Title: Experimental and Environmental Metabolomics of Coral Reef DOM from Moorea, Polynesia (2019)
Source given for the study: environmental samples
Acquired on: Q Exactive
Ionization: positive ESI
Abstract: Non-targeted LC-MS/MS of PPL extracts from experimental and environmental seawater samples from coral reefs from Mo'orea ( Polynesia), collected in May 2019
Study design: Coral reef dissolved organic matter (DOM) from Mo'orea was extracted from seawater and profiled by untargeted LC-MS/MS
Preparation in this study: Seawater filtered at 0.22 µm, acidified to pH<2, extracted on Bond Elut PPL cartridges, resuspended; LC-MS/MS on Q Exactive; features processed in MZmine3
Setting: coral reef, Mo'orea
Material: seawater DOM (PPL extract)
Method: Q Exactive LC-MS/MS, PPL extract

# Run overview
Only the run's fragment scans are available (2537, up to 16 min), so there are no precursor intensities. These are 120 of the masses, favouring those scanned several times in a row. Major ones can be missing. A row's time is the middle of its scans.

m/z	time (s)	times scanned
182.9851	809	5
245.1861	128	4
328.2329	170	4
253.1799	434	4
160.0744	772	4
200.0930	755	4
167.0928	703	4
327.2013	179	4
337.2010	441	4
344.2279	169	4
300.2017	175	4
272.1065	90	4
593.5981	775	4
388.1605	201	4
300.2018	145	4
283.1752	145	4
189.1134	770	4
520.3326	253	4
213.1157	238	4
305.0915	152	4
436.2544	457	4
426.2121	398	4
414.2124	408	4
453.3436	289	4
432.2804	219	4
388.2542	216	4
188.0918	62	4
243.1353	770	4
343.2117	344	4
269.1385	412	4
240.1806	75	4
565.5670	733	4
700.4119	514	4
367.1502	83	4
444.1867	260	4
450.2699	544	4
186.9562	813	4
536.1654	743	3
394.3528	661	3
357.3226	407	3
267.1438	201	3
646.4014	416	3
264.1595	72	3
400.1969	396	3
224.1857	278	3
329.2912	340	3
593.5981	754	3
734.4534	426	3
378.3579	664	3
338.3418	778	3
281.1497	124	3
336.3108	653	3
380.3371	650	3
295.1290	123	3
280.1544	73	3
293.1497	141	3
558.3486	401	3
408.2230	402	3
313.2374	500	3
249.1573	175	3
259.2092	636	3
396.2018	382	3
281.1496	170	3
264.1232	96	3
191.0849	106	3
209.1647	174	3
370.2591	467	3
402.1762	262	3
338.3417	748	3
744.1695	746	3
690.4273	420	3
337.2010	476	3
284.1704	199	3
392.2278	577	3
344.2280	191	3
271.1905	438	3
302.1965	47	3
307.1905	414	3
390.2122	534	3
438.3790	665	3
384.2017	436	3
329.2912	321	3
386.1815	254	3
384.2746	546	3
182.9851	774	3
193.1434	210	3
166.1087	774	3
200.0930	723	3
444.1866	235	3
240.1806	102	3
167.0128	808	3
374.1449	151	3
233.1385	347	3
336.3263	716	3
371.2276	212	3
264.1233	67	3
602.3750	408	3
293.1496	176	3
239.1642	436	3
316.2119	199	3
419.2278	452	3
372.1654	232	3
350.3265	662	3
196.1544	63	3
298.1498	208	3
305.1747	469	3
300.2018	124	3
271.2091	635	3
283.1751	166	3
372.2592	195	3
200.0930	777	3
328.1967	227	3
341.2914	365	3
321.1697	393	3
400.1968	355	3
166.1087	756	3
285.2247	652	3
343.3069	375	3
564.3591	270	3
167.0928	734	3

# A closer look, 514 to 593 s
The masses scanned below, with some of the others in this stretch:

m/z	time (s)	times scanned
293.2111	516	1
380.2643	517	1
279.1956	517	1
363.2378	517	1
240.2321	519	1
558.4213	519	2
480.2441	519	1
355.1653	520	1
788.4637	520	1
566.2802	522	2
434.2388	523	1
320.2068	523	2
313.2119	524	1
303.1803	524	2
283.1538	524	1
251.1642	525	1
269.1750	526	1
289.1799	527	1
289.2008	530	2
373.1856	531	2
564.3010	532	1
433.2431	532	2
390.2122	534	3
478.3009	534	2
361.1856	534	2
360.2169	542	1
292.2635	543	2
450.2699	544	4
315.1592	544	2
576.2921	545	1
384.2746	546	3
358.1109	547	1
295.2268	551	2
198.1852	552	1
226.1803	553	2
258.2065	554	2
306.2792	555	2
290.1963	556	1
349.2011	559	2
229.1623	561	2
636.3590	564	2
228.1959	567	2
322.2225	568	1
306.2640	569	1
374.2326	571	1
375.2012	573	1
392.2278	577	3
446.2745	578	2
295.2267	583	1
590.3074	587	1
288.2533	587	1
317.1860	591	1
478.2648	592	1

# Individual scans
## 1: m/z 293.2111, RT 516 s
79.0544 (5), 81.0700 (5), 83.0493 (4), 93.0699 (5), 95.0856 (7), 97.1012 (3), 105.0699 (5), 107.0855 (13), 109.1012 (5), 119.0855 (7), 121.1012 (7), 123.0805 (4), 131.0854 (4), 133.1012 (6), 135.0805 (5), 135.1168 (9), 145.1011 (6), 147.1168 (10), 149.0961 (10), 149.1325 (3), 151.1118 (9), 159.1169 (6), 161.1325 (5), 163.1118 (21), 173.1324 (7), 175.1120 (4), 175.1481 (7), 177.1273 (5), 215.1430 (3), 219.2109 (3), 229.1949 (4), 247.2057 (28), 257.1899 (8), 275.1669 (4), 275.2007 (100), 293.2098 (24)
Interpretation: The ion is C18H29O3+.
Peak assignments: 79.0544 C6H7+ | 81.0700 C6H9+ | 93.0699 C7H9+ | 95.0856 C7H11+ (loss of C11H18O3) | 105.0699 C8H9+ (loss of C10H20O3) | 107.0855 C8H11+ (loss of C10H18O3) | 109.1012 C8H13+ (loss of C10H16O3) | 119.0855 C9H11+ (loss of C9H18O3) | 121.1012 C9H13+ (loss of C9H16O3) | 123.0805 C8H11O+ (loss of C10H18O2) | 133.1012 C10H13+ (loss of C8H16O3) | 135.0805 C9H11O+ (loss of C9H18O2) | 135.1168 C10H15+ (loss of C8H14O3) | 145.1011 C11H13+ (loss of C7H16O3) | 147.1168 C11H15+ (loss of C7H14O3) | 149.0961 C10H13O+ (loss of C8H16O2) | 151.1118 C10H15O+ (loss of C8H14O2) | 159.1169 C12H15+ (loss of C6H14O3) | 161.1325 C12H17+ (loss of C6H12O3) | 163.1118 C11H15O+ (loss of C7H14O2) | 173.1324 C13H17+ (loss of C5H12O3) | 175.1481 C13H19+ (loss of C5H10O3) | 177.1273 C12H17O+ (loss of C6H12O2) | 247.2057 C17H27O+ (loss of CH2O2) | 257.1899 C18H25O+ (loss of 2 H2O) | 275.2007 C18H27O2+ (loss of H2O) | 293.2098 precursor

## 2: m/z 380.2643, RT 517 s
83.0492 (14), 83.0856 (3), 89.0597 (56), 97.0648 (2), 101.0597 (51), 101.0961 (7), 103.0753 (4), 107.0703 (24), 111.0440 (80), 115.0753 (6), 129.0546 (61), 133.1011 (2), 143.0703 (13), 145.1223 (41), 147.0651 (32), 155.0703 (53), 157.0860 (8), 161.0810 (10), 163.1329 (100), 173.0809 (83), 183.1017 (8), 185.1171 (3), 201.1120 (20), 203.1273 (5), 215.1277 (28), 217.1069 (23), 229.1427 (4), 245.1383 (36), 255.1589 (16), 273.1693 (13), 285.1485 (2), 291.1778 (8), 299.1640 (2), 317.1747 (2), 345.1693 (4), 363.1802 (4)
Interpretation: Ion C18H38NO7+, likely [M+NH4]+ of C18H34O7; structure open.
Peak assignments: 83.0492 C5H7O+ | 89.0597 C4H9O2+ | 101.0597 C5H9O2+ | 101.0961 C6H13O+ | 107.0703 C4H11O3+ | 111.0440 C6H7O2+ | 115.0753 C6H11O2+ | 129.0546 C6H9O3+ | 143.0703 C7H11O3+ | 145.1223 C8H17O2+ | 147.0651 C6H11O4+ | 155.0703 C8H11O3+ | 157.0860 C8H13O3+ | 161.0810 C7H13O4+ | 163.1329 C8H19O3+ | 173.0809 C8H13O4+ | 183.1017 C10H15O3+ | 201.1120 C10H17O4+ | 203.1273 C10H19O4+ (loss of C8H19NO3)

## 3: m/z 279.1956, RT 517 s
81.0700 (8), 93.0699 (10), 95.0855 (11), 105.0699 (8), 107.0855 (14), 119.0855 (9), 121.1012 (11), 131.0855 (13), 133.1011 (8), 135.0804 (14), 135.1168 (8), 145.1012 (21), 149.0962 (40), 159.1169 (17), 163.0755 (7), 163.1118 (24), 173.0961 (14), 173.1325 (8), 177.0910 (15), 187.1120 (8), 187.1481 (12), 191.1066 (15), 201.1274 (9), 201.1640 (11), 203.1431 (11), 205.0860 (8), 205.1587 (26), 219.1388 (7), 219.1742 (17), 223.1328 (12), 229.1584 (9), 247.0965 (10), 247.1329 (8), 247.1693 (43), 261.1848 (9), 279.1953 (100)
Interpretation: The ion is C17H27O3+.
Peak assignments: 81.0700 C6H9+ (loss of C11H18O3) | 93.0699 C7H9+ (loss of C10H18O3) | 95.0855 C7H11+ (loss of C10H16O3) | 105.0699 C8H9+ (loss of C9H18O3) | 107.0855 C8H11+ (loss of C9H16O3) | 119.0855 C9H11+ (loss of C8H16O3) | 121.1012 C9H13+ (loss of C8H14O3) | 131.0855 C10H11+ (loss of C7H16O3) | 133.1011 C10H13+ (loss of C7H14O3) | 135.0804 C9H11O+ (loss of C8H16O2) | 135.1168 C10H15+ (loss of C7H12O3) | 145.1012 C11H13+ (loss of C6H14O3) | 149.0962 C10H13O+ (loss of C7H14O2) | 159.1169 C12H15+ (loss of C5H12O3) | 163.0755 C10H11O2+ (loss of C7H16O) | 163.1118 C11H15O+ (loss of C6H12O2) | 173.1325 C13H17+ (loss of C4H10O3) | 177.0910 C11H13O2+ (loss of C6H14O) | 187.1481 C14H19+ (loss of C3H8O3) | 191.1066 C12H15O2+ (loss of C5H12O) | 201.1274 C14H17O+ | 201.1640 C15H21+ (loss of C2H6O3) | 203.1431 C14H19O+ (loss of C3H8O2) | 205.1587 C14H21O+ (loss of C3H6O2) | 219.1388 C14H19O2+ (loss of C3H8O) | 219.1742 C15H23O+ (loss of C2H4O2) | 223.1328 C13H19O3+ (loss of C4H8) | 229.1584 C16H21O+ | 247.1693 C16H23O2+ (loss of CH4O) | 261.1848 C17H25O2+ (loss of H2O) | 279.1953 precursor

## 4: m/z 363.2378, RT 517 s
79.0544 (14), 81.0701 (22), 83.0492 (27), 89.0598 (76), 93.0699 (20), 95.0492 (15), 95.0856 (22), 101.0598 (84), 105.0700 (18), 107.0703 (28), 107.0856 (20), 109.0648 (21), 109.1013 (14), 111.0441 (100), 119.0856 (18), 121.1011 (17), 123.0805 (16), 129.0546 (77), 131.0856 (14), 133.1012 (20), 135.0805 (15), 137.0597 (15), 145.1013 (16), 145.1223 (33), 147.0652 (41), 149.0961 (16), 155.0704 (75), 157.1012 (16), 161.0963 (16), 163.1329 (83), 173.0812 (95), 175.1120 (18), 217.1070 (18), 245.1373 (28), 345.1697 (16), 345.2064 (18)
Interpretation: Ion C18H35O7+, likely [M+H]+ of C18H34O7; structure open.
Peak assignments: 79.0544 C6H7+ | 81.0701 C6H9+ | 83.0492 C5H7O+ | 89.0598 C4H9O2+ | 93.0699 C7H9+ | 95.0492 C6H7O+ | 95.0856 C7H11+ | 101.0598 C5H9O2+ | 105.0700 C8H9+ | 107.0703 C4H11O3+ | 107.0856 C8H11+ | 109.0648 C7H9O+ | 109.1013 C8H13+ | 111.0441 C6H7O2+ | 119.0856 C9H11+ | 121.1011 C9H13+ | 123.0805 C8H11O+ | 129.0546 C6H9O3+ | 131.0856 C10H11+ | 133.1012 C10H13+ | 135.0805 C9H11O+ | 137.0597 C8H9O2+ | 145.1013 C11H13+ | 145.1223 C8H17O2+ | 147.0652 C6H11O4+ | 149.0961 C10H13O+ | 155.0704 C8H11O3+ | 157.1012 C12H13+ | 161.0963 C11H13O+ | 163.1329 C8H19O3+ | 173.0812 C8H13O4+ (loss of C10H22O3) | 175.1120 C12H15O+ | 217.1070 C10H17O5+ (loss of C8H18O2)

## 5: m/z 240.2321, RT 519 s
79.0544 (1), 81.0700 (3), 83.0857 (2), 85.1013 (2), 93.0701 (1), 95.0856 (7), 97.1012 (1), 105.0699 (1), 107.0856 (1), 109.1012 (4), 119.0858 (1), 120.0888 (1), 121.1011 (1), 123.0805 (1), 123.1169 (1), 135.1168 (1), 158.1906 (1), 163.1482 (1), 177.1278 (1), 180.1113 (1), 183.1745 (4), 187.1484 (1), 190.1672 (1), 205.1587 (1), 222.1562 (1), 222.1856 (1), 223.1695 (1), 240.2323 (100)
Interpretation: The ion is C15H30NO+.
Peak assignments: 79.0544 C6H7+ | 81.0700 C6H9+ (loss of C9H21NO) | 83.0857 C6H11+ (loss of C9H19NO) | 85.1013 C6H13+ (loss of C9H17NO) | 93.0701 C7H9+ | 95.0856 C7H11+ (loss of C8H19NO) | 97.1012 C7H13+ (loss of C8H17NO) | 105.0699 C8H9+ | 107.0856 C8H11+ | 109.1012 C8H13+ (loss of C7H17NO) | 119.0858 C9H11+ | 121.1011 C9H13+ | 123.0805 C8H11O+ | 123.1169 C9H15+ (loss of C6H15NO) | 158.1906 C10H24N+ (loss of C5H6O) | 163.1482 C12H19+ | 183.1745 C12H23O+ (loss of C3H7N) | 240.2323 precursor

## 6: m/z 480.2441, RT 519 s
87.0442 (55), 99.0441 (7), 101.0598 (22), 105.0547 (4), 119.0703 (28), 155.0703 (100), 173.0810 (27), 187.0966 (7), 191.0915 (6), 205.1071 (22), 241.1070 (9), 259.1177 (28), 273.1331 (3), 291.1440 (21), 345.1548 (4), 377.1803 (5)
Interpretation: Ion C21H38NO11+, likely [M+NH4]+ of C21H34O11; structure open. Class: Carboxylic acids and derivatives.
Peak assignments: 87.0442 C4H7O2+ | 99.0441 C5H7O2+ | 101.0598 C5H9O2+ | 119.0703 C5H11O3+ | 155.0703 C8H11O3+ | 173.0810 C8H13O4+ | 187.0966 C9H15O4+ | 191.0915 C8H15O5+ | 205.1071 C9H17O5+ | 241.1070 C12H17O5+ | 259.1177 C12H19O6+ | 291.1440 C13H23O7+ (loss of C8H15NO4) | 345.1548 C16H25O8+ (loss of C5H13NO3) | 377.1803 C17H29O9+ (loss of C4H9NO2)
Structure candidates for C21H34O11 [M+NH4]+, most likely first: COC(=O)CC(C)OC(=O)CC(C)OC(=O)CC(C)OC(=O)CC(C)OC(=O)CC(C)O (in silico) 18% | other 82%

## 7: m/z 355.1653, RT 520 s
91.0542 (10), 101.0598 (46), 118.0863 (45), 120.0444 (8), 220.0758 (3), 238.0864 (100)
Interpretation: Ion C20H23N2O4+, likely [M+H]+ of C20H22N2O4; structure open. Class: Benzene and substituted derivatives.
Peak assignments: 91.0542 C7H7+ | 101.0598 C5H9O2+ | 118.0863 C5H12NO2+ | 120.0444 C7H6NO+ | 238.0864 C15H12NO2+ (loss of C5H11NO2)

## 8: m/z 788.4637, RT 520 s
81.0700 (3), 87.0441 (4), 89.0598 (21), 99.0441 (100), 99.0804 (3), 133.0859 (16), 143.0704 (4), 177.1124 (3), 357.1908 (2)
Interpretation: Ion C36H70NO17+, likely [M+NH4]+ of C36H66O17; structure open.
Peak assignments: 89.0598 C4H9O2+ | 99.0441 C5H7O2+ | 133.0859 C6H13O3+ | 143.0704 C7H11O3+

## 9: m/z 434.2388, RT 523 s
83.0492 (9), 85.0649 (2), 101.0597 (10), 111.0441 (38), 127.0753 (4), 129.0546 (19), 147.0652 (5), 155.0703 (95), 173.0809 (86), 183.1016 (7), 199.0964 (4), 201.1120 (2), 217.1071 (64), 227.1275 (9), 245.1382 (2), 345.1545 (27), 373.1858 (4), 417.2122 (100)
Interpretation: Ion C20H36NO9+, likely [M+NH4]+ of C20H32O9; structure open.
Peak assignments: 83.0492 C5H7O+ | 101.0597 C5H9O2+ | 111.0441 C6H7O2+ | 129.0546 C6H9O3+ | 147.0652 C6H11O4+ | 155.0703 C8H11O3+ | 173.0809 C8H13O4+ | 183.1016 C10H15O3+ | 199.0964 C10H15O4+ | 217.1071 C10H17O5+ | 227.1275 C12H19O4+ | 345.1545 C16H25O8+ (loss of C4H11NO) | 373.1858 C18H29O8+ (loss of C2H7NO) | 417.2122 C20H33O9+ (loss of NH3)
Structure candidates for C20H32O9 [M+NH4]+, most likely first: O=C1CCCCC(=O)OCCOCCOC(=O)CCCCC(=O)OCCCCO1 (in silico) 15% | other 85%

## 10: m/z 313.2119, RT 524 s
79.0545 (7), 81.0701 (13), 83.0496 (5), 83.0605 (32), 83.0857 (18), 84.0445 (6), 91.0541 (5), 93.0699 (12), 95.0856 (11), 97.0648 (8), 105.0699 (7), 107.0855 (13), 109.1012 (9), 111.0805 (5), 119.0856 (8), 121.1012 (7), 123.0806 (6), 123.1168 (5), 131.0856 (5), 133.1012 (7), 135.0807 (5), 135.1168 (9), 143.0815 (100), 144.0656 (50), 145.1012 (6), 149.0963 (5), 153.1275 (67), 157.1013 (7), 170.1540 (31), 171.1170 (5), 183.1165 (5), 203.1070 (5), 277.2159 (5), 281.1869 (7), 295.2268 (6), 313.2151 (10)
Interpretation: Ion C16H29N2O4+, likely [M+H]+ of C16H28N2O4; structure open. Class: Carboxylic acids and derivatives.
Peak assignments: 79.0545 C6H7+ | 81.0701 C6H9+ | 83.0496 C5H7O+ | 83.0605 C4H7N2+ | 83.0857 C6H11+ | 84.0445 C4H6NO+ | 91.0541 C7H7+ | 93.0699 C7H9+ | 95.0856 C7H11+ | 97.0648 C6H9O+ | 105.0699 C8H9+ | 107.0855 C8H11+ | 109.1012 C8H13+ | 111.0805 C7H11O+ | 119.0856 C9H11+ (loss of C7H18N2O4) | 121.1012 C9H13+ (loss of C7H16N2O4) | 123.0806 C8H11O+ (loss of C8H18N2O3) | 123.1168 C9H15+ (loss of C7H14N2O4) | 131.0856 C10H11+ | 133.1012 C10H13+ (loss of C6H16N2O4) | 135.0807 C9H11O+ (loss of C7H18N2O3) | 135.1168 C10H15+ (loss of C6H14N2O4) | 143.0815 C6H11N2O2+ (loss of C10H18O2) | 144.0656 C6H10NO3+ (loss of C10H19NO) | 145.1012 C11H13+ | 149.0963 C10H13O+ (loss of C6H16N2O3) | 153.1275 C10H17O+ (loss of C6H12N2O3) | 157.1013 C12H13+ | 170.1540 C10H20NO+ (loss of C6H9NO3) | 171.1170 C13H15+ | 183.1165 C14H15+ | 203.1070 C13H15O2+ | 281.1869 C15H25N2O3+ (loss of CH4O) | 313.2151 precursor

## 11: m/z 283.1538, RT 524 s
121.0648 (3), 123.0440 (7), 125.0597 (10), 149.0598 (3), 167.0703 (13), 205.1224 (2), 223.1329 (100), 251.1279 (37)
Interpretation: Ion C15H23O5+, likely [M+H]+ of C15H22O5; structure open.
Peak assignments: 123.0440 C7H7O2+ (loss of C8H16O3) | 125.0597 C7H9O2+ (loss of C8H14O3) | 167.0703 C9H11O3+ (loss of C6H12O2) | 223.1329 C13H19O3+ (loss of C2H4O2) | 251.1279 C14H19O4+ (loss of CH4O)

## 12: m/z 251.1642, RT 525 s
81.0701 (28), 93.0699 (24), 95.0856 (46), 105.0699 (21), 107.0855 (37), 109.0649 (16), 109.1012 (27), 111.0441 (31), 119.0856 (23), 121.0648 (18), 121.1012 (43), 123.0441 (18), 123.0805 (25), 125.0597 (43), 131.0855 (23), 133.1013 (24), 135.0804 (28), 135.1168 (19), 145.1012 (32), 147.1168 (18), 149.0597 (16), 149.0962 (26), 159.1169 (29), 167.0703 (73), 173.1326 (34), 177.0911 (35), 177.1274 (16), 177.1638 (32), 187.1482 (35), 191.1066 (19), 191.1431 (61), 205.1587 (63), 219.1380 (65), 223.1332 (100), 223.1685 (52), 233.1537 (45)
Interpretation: Ion C15H23O3+, likely [M+H]+ of C15H22O3; structure open.
Peak assignments: 81.0701 C6H9+ (loss of C9H14O3) | 93.0699 C7H9+ (loss of C8H14O3) | 95.0856 C7H11+ (loss of C8H12O3) | 105.0699 C8H9+ (loss of C7H14O3) | 107.0855 C8H11+ (loss of C7H12O3) | 109.0649 C7H9O+ (loss of C8H14O2) | 109.1012 C8H13+ (loss of C7H10O3) | 111.0441 C6H7O2+ (loss of C9H16O) | 119.0856 C9H11+ (loss of C6H12O3) | 121.0648 C8H9O+ (loss of C7H14O2) | 121.1012 C9H13+ (loss of C6H10O3) | 123.0441 C7H7O2+ (loss of C8H16O) | 123.0805 C8H11O+ (loss of C7H12O2) | 125.0597 C7H9O2+ (loss of C8H14O) | 131.0855 C10H11+ (loss of C5H12O3) | 133.1013 C10H13+ (loss of C5H10O3) | 135.0804 C9H11O+ (loss of C6H12O2) | 135.1168 C10H15+ (loss of C5H8O3) | 145.1012 C11H13+ (loss of C4H10O3) | 147.1168 C11H15+ (loss of C4H8O3) | 149.0597 C9H9O2+ (loss of C6H14O) | 149.0962 C10H13O+ (loss of C5H10O2) | 159.1169 C12H15+ (loss of C3H8O3) | 167.0703 C9H11O3+ (loss of C6H12) | 173.1326 C13H17+ (loss of C2H6O3) | 177.0911 C11H13O2+ (loss of C4H10O) | 177.1274 C12H17O+ (loss of C3H6O2) | 177.1638 C13H21+ (loss of C2H2O3) | 187.1482 C14H19+ (loss of CH2O2 + H2O) | 191.1066 C12H15O2+ (loss of C3H8O) | 191.1431 C13H19O+ (loss of C2H4O2) | 205.1587 C14H21O+ (loss of CH2O2) | 219.1380 C14H19O2+ (loss of CH4O) | 223.1332 C13H19O3+ (loss of C2H4) | 223.1685 C14H23O2+ (loss of CO) | 233.1537 C15H21O2+ (loss of H2O)

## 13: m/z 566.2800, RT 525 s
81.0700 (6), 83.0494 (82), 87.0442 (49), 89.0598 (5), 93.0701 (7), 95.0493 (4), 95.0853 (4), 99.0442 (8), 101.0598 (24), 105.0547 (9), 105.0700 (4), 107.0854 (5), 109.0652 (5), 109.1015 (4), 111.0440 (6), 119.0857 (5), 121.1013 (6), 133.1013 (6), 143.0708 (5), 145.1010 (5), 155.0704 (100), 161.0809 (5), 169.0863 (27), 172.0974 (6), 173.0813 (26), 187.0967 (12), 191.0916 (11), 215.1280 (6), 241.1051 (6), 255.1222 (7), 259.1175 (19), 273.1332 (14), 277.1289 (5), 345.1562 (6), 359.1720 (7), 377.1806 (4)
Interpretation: Ion C25H44NO13+, likely [M+NH4]+ of C25H40O13; structure open. Class: Carboxylic acids and derivatives.
Peak assignments: 81.0700 C6H9+ | 83.0494 C5H7O+ | 87.0442 C4H7O2+ | 89.0598 C4H9O2+ | 93.0701 C7H9+ | 95.0493 C6H7O+ | 95.0853 C7H11+ | 99.0442 C5H7O2+ | 101.0598 C5H9O2+ | 105.0547 C4H9O3+ | 107.0854 C8H11+ | 109.0652 C7H9O+ | 109.1015 C8H13+ | 111.0440 C6H7O2+ | 119.0857 C9H11+ | 121.1013 C9H13+ | 133.1013 C10H13+ | 143.0708 C7H11O3+ | 145.1010 C11H13+ | 155.0704 C8H11O3+ | 161.0809 C7H13O4+ | 169.0863 C9H13O3+ | 172.0974 C8H14NO3+ | 173.0813 C8H13O4+ | 187.0967 C9H15O4+ | 191.0916 C8H15O5+ | 215.1280 C11H19O4+ | 255.1222 C13H19O5+ | 259.1175 C12H19O6+ | 273.1332 C13H21O6+ | 277.1289 C12H21O7+

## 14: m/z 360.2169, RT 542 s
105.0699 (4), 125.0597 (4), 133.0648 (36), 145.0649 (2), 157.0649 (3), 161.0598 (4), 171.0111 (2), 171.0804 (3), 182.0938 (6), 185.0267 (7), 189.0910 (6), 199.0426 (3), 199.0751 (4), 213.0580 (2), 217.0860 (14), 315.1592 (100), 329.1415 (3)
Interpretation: The ion is C21H30NO4+.
Peak assignments: 125.0597 C7H9O2+ | 133.0648 C9H9O+ | 189.0910 C12H13O2+ (loss of C9H17NO2) | 199.0751 C13H11O2+ (loss of C8H19NO2) | 217.0860 C13H13O3+ (loss of C8H17NO) | 315.1592 C19H23O4+ (loss of C2H7N)

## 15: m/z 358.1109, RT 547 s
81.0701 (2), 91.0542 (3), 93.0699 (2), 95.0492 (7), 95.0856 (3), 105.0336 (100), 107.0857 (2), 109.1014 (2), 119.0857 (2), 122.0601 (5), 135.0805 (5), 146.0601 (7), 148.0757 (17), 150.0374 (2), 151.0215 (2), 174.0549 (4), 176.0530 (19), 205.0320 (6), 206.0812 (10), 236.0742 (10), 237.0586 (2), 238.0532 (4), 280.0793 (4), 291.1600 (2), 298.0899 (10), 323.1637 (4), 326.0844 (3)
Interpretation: Ion C19H20NO4S+, likely [M+H]+ of C19H19NO4S; structure open.
Peak assignments: 95.0492 C6H7O+ | 105.0336 C7H5O+ | 122.0601 C7H8NO+ | 135.0805 C9H11O+ | 146.0601 C9H8NO+ | 148.0757 C9H10NO+ | 176.0530 C10H10NS+ (loss of C9H10O4) | 205.0320 C11H9O2S+ (loss of C8H11NO2) | 206.0812 C11H12NO3+ (loss of C8H8OS) | 236.0742 C12H14NO2S+ (loss of C7H6O2) | 238.0532 C11H12NO3S+ (loss of C8H8O) | 280.0793 C17H14NOS+ (loss of C2H6O3) | 298.0899 C17H16NO2S+ (loss of C2H4O2)
Structure candidates for C19H19NO4S [M+H]+, most likely first: COC(=O)C(CSCC(=O)c1ccccc1)NC(=O)c1ccccc1 (in silico) 10% | other 90%

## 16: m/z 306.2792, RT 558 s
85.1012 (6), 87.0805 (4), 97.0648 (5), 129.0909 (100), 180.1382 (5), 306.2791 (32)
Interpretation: Best ion formula, uncertain: C20H36NO+. Some main peaks are unassigned, so the spectrum may be mixed.

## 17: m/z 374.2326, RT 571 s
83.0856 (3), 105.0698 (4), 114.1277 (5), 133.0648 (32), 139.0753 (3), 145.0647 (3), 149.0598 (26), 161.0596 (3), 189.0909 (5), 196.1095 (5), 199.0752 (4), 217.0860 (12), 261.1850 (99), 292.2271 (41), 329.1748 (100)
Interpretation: Best ion formula, uncertain: C22H32NO4+.
Peak assignments: 105.0698 C8H9+ | 114.1277 C7H16N+ | 133.0648 C9H9O+ | 149.0598 C9H9O2+ | 189.0909 C12H13O2+ (loss of C10H19NO2) | 199.0752 C13H11O2+ (loss of C9H21NO2) | 217.0860 C13H13O3+ (loss of C9H19NO) | 261.1850 C17H25O2+ (loss of C5H7NO2) | 292.2271 C18H30NO2+ (loss of C4H2O2) | 329.1748 C20H25O4+ (loss of C2H7N)

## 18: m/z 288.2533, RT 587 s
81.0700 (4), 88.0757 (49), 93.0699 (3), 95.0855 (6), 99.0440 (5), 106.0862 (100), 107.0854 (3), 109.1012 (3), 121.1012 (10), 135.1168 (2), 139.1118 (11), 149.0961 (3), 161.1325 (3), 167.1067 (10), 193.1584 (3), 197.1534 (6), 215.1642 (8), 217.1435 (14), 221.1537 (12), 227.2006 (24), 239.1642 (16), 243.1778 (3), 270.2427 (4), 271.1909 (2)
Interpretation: Ion C16H34NO3+, likely [M+H]+ of C16H33NO3; structure open. Class: Fatty Acyls.
Peak assignments: 81.0700 C6H9+ | 88.0757 C4H10NO+ | 95.0855 C7H11+ | 99.0440 C5H7O2+ | 106.0862 C4H12NO2+ (loss of C12H22O) | 121.1012 C9H13+ | 139.1118 C9H15O+ | 215.1642 C12H23O3+ (loss of C4H11N) | 227.2006 C14H27O2+ (loss of C2H7NO) | 270.2427 C16H32NO2+ (loss of H2O)

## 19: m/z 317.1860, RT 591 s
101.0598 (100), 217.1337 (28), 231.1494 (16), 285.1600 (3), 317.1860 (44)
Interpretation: The ion is C18H25N2O3+.
Peak assignments: 101.0598 C5H9O2+ | 217.1337 C13H17N2O+ (loss of C5H8O2) | 231.1494 C14H19N2O+ (loss of C4H6O2) | 317.1860 precursor

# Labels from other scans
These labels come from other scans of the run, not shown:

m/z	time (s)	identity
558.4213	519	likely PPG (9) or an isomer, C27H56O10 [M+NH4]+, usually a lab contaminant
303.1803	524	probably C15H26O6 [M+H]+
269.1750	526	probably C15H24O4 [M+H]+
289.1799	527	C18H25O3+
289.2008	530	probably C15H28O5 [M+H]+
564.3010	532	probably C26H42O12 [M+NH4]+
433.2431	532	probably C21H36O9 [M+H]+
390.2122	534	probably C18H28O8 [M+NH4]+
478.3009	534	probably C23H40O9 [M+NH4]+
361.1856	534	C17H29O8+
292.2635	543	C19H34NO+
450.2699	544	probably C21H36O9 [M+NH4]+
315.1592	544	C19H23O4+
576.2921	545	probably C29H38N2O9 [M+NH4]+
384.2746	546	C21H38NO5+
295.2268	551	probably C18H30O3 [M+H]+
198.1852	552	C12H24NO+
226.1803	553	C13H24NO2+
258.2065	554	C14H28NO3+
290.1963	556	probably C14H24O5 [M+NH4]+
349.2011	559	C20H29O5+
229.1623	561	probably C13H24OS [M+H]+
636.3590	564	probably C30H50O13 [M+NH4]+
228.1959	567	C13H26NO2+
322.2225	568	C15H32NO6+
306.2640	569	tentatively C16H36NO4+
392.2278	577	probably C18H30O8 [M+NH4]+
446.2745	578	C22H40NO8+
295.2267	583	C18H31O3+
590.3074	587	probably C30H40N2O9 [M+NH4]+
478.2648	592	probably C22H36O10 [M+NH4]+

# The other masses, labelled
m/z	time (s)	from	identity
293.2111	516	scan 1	C18H29O3+
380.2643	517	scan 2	probably C18H34O7 [M+NH4]+
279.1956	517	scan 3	C17H27O3+
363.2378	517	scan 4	probably C18H34O7 [M+H]+
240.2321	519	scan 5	C15H30NO+
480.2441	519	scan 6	probably C21H34O11 [M+NH4]+
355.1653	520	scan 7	probably C20H22N2O4 [M+H]+
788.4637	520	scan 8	probably C36H66O17 [M+NH4]+, in a PEG-type series, so probably a contaminant
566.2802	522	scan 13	probably C25H40O13 [M+NH4]+
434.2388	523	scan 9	probably C20H32O9 [M+NH4]+
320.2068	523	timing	probably [M+NH4]+ of the molecule that gives 303.1803 (C15H26O6)
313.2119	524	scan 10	probably C16H28N2O4 [M+H]+
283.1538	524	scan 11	probably C15H22O5 [M+H]+
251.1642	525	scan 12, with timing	probably [M+H-H2O]+ of the molecule that gives 269.1750 (C15H24O4)
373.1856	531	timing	probably [M+H]+ of the molecule that gives 390.2122 (C18H28O8)
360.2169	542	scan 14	C21H30NO4+
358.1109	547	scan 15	probably C19H19NO4S [M+H]+
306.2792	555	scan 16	tentatively C20H36NO+ (the spectrum may be mixed)
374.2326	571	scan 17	tentatively C22H32NO4+
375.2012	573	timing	probably [M+H]+ of the molecule that gives 392.2278 (C18H30O8)
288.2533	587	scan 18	probably C16H33NO3 [M+H]+
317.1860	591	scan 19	C18H25N2O3+

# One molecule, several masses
- At 524 s, 2 masses probably come from one molecule, C15H26O6: 303.1803 [M+H]+ and 320.2068 [M+NH4]+.
- At 526 s, 2 masses probably come from one molecule, C15H24O4: 269.1750 [M+H]+ and 251.1642 [M+H-H2O]+.
- At 534 s, 2 masses probably come from one molecule, C18H28O8: 390.2122 [M+NH4]+ and 373.1856 [M+H]+.
- At 577 s, 2 masses probably come from one molecule, C18H30O8: 392.2278 [M+NH4]+ and 375.2012 [M+H]+.